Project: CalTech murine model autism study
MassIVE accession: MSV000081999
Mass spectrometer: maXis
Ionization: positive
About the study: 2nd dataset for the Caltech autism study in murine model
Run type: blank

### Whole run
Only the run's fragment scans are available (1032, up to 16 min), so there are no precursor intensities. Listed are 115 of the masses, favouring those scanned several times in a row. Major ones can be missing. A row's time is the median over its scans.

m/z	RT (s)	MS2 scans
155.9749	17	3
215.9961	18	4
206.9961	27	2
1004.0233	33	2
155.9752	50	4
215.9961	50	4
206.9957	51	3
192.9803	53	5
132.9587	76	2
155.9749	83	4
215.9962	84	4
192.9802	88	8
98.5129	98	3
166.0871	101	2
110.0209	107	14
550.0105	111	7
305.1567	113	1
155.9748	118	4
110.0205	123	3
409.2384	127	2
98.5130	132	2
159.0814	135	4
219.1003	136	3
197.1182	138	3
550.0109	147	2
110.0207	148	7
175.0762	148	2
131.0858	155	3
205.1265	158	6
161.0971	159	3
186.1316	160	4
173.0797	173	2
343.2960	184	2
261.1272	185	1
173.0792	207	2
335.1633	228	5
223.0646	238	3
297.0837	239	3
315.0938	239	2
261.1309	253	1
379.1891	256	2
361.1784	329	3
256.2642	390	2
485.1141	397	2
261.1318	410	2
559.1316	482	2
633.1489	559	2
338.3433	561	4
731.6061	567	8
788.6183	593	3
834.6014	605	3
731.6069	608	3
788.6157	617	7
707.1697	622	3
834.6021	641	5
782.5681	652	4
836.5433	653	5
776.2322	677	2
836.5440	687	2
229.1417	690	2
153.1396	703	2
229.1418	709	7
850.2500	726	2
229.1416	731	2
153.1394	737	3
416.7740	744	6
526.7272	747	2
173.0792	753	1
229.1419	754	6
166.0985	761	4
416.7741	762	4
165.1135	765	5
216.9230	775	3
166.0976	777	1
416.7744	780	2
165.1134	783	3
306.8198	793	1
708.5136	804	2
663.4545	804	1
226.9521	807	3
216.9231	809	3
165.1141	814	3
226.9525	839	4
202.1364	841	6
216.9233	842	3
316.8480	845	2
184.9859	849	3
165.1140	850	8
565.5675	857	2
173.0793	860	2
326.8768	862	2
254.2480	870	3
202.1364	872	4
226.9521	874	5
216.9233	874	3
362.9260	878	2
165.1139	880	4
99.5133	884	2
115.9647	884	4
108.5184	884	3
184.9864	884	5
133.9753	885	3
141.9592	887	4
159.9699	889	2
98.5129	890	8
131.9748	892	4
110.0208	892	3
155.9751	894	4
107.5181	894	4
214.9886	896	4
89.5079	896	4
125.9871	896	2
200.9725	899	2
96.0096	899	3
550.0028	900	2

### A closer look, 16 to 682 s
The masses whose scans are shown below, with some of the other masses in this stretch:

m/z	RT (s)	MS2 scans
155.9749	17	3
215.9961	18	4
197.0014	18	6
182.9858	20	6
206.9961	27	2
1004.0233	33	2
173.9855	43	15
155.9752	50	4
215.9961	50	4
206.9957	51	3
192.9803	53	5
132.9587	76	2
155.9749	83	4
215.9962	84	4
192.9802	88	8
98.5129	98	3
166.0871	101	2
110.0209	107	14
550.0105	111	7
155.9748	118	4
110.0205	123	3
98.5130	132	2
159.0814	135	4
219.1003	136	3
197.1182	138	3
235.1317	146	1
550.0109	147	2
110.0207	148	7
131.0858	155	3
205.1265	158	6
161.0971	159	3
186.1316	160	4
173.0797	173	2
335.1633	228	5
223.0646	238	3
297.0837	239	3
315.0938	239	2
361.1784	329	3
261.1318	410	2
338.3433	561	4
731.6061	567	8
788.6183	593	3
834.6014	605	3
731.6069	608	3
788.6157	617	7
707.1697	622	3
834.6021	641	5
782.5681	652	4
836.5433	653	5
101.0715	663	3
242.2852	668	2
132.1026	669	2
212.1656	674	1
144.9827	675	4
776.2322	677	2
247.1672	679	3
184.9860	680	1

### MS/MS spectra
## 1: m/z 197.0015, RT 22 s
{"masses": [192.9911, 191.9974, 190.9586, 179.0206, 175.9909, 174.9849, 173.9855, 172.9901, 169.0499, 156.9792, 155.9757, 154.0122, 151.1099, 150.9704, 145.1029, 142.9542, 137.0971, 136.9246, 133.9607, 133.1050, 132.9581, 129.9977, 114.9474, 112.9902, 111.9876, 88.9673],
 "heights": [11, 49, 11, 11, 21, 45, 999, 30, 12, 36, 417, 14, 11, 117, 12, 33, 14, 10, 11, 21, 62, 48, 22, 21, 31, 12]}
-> Likely inorganic or metal-containing ion. Estimated probability 0.80.

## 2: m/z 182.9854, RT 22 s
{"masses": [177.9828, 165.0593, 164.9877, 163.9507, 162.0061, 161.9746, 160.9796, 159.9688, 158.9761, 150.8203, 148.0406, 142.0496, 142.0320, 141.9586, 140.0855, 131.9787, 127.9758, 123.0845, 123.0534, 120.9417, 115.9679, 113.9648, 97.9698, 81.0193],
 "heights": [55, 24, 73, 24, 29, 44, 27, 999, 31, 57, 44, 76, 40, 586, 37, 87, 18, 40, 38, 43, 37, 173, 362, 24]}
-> Likely inorganic or metal-containing ion. Estimated probability 0.80.

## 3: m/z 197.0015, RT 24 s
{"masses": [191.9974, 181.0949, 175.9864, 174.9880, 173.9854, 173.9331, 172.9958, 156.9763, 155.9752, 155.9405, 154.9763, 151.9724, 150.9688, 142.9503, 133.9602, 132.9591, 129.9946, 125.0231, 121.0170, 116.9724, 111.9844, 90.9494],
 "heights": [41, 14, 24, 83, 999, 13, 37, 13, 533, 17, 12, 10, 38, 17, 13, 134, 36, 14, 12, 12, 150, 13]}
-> Likely inorganic or metal-containing ion. Estimated probability 0.80.

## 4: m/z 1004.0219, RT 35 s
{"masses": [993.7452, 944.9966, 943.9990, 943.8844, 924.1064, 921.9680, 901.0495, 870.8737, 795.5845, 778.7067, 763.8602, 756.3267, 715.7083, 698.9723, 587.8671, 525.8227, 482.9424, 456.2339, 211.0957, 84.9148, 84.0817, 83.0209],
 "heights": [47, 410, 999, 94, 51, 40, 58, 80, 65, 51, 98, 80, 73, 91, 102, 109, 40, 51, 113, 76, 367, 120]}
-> Neutral losses: C2H4O2 to 943.9990. No formula scored well. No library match.

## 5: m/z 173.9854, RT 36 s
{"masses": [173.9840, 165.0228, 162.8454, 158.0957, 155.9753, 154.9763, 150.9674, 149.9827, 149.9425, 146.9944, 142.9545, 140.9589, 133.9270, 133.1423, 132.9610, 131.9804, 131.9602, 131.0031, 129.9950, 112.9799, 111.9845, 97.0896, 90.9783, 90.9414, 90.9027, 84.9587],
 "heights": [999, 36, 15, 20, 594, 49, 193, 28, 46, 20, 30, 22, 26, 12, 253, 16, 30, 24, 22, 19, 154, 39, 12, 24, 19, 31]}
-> Likely inorganic or metal-containing ion. Estimated probability 0.80.

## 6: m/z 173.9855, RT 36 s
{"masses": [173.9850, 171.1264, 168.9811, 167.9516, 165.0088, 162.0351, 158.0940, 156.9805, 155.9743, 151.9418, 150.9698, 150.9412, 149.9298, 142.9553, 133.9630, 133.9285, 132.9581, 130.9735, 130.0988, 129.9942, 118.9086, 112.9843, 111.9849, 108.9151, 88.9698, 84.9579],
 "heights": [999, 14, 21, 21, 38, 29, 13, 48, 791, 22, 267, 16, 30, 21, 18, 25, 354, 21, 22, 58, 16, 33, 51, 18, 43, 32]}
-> Likely inorganic or metal-containing ion. Estimated probability 0.80.

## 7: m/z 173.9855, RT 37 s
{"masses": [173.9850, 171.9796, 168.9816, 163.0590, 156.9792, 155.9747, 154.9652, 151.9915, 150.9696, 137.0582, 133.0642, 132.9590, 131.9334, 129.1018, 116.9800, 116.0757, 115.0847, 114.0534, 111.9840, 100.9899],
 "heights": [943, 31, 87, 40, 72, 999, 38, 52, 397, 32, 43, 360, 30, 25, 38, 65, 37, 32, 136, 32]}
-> Likely inorganic or metal-containing ion. Estimated probability 0.80.

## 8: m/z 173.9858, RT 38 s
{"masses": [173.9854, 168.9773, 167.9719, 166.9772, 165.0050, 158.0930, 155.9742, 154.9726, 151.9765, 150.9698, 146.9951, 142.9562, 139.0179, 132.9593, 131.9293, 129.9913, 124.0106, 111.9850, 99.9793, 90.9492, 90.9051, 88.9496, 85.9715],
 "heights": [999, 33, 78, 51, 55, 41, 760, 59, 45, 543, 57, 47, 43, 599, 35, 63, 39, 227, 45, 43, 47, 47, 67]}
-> Likely inorganic or metal-containing ion. Estimated probability 0.80.

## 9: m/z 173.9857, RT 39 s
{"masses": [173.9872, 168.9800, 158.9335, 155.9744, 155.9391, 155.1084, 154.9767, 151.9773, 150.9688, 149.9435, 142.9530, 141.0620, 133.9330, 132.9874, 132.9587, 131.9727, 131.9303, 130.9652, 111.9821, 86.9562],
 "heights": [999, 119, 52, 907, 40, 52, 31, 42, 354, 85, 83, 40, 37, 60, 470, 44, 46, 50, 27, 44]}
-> Likely inorganic or metal-containing ion. Estimated probability 0.80.

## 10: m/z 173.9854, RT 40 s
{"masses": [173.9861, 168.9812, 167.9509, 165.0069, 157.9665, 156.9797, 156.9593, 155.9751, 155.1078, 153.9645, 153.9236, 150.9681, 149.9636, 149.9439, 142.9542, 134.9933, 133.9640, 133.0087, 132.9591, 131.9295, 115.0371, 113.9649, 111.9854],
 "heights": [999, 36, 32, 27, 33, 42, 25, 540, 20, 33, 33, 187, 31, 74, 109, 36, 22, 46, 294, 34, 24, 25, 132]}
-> Likely inorganic or metal-containing ion. Estimated probability 0.80.

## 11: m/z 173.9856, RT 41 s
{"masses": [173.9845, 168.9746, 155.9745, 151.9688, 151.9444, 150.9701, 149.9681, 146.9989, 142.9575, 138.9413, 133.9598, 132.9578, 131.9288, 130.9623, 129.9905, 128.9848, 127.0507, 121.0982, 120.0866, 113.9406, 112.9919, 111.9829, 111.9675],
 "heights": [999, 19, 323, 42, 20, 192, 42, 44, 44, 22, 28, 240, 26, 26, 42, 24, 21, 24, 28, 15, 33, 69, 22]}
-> Likely inorganic or metal-containing ion. Estimated probability 0.80.

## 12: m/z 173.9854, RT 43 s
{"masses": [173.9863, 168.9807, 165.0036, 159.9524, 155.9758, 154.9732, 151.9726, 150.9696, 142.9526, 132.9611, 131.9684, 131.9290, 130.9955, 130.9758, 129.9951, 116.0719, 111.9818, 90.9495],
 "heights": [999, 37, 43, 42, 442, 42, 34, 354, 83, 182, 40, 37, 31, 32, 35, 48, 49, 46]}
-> Likely inorganic or metal-containing ion. Estimated probability 0.80.

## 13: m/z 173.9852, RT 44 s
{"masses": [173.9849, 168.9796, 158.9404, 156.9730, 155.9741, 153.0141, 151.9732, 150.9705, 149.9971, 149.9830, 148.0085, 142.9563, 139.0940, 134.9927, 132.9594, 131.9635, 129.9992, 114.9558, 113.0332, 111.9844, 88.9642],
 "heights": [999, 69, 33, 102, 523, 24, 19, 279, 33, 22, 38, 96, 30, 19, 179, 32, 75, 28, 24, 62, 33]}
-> Likely inorganic or metal-containing ion. Estimated probability 0.80.

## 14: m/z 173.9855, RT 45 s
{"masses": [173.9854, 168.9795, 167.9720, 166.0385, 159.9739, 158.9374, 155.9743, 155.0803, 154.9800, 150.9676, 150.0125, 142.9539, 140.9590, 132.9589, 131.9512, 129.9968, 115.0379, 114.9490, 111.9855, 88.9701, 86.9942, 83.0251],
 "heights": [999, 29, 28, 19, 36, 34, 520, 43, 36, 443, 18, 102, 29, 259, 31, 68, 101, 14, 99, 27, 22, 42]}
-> Likely inorganic or metal-containing ion. Estimated probability 0.80.

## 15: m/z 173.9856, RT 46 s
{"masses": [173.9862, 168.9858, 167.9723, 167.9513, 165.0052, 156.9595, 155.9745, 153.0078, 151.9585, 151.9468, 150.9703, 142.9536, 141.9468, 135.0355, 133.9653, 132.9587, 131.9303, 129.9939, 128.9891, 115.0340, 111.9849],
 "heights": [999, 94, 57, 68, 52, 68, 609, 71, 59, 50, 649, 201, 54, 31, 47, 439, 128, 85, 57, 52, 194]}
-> Likely inorganic or metal-containing ion. Estimated probability 0.80.

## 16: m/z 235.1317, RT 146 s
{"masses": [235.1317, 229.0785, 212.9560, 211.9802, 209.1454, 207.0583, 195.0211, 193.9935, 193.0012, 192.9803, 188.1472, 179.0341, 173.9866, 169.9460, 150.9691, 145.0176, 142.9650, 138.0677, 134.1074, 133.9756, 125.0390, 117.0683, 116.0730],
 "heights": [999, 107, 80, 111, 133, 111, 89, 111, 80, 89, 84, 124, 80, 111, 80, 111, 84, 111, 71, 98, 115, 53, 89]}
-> Ion formula probably C12H20NaO3+. Another ion of the same compound would help confirm this.

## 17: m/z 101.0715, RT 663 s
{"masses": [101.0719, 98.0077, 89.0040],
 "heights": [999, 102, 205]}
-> Ion formula probably C4H9N2O+. A better scan would help confirm this.

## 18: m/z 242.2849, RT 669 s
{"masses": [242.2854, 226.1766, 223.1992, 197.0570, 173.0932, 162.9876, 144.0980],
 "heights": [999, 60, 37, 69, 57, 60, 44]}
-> Ion formula probably C16H36N+.

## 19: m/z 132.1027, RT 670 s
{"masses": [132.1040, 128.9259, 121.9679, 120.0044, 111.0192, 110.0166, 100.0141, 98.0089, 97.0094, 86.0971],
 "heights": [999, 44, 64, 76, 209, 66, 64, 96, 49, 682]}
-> Neutral losses: CH2O2 to 86.0971. No formula scored well. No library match.

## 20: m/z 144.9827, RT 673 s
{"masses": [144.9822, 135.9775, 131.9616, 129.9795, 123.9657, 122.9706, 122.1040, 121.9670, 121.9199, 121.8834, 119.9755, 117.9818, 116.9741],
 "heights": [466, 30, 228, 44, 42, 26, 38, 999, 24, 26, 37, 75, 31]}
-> Likely inorganic or metal-containing ion. Estimated probability 0.80.

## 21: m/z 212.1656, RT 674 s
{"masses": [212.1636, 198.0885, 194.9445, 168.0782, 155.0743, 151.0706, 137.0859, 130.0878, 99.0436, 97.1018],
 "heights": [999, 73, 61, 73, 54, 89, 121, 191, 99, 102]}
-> Composition C12H22NO2+; not identified further. A better scan would help confirm this.

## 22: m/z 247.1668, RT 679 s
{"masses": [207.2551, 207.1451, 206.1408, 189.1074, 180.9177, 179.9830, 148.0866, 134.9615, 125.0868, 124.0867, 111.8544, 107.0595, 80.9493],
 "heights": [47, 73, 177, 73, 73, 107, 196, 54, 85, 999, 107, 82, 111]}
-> Ion formula probably C12H19N6+. A better scan would help confirm this. Estimated probability 0.86.
Peak assignments:
m/z 107.0595 C6H7N2+
m/z 124.0867 C6H10N3+
m/z 148.0866 C8H10N3+ (C4H9N3 lost)
m/z 206.1408 C10H16N5+ (C2H3N lost)

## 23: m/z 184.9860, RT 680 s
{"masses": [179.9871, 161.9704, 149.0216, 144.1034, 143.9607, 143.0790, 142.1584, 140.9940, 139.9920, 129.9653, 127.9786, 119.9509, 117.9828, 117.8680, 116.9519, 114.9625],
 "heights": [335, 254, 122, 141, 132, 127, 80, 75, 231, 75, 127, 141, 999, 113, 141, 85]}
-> Likely inorganic or metal-containing ion. A better scan would help confirm this. Estimated probability 0.75.

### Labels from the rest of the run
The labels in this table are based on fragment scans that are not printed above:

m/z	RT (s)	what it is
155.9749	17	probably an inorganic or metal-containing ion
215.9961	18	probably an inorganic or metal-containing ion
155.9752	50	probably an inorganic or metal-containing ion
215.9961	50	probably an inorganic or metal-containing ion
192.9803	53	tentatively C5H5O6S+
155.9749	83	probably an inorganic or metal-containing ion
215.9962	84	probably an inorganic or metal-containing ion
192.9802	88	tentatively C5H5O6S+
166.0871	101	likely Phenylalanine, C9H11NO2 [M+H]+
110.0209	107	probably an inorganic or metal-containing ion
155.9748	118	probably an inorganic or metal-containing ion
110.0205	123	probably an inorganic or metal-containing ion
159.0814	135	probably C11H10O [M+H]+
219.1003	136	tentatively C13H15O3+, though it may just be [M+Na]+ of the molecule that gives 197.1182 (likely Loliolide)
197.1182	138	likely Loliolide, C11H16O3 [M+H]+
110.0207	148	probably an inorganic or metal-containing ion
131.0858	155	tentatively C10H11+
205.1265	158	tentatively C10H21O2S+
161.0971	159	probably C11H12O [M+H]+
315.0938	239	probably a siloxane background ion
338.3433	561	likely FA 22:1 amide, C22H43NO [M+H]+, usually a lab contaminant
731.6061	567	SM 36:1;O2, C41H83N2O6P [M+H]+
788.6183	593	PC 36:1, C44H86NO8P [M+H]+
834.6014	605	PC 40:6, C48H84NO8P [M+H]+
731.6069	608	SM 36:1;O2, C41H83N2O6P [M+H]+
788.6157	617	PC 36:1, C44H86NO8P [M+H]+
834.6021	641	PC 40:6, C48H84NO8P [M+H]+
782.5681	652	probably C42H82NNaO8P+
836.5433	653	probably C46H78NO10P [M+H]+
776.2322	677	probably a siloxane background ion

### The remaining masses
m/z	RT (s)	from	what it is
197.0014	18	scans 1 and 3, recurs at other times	probably an inorganic or metal-containing ion (perhaps background, or a peak's tail)
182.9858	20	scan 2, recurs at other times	probably an inorganic or metal-containing ion (perhaps background, or a peak's tail)
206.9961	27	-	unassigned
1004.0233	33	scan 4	unassigned
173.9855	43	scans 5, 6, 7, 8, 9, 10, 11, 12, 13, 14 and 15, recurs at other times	probably an inorganic or metal-containing ion (perhaps background, or a peak's tail)
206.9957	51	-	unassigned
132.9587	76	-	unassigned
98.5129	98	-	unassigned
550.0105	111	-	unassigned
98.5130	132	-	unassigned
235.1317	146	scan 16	tentatively C12H20NaO3+
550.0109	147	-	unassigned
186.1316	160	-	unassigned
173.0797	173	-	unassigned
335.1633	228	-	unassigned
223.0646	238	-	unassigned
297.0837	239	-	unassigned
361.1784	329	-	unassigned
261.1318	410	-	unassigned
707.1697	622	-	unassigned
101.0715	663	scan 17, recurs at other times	tentatively C4H9N2O+ (perhaps background, or a peak's tail)
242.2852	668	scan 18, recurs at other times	tentatively C16H36N+ (perhaps background, or a peak's tail)
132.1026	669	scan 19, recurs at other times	unassigned (perhaps background, or a peak's tail)
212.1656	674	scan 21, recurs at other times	probably C12H22NO2+ (perhaps background, or a peak's tail)
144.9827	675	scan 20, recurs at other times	probably an inorganic or metal-containing ion (perhaps background, or a peak's tail)
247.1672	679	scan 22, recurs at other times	tentatively C12H19N6+ (perhaps background, or a peak's tail)
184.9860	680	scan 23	probably an inorganic or metal-containing ion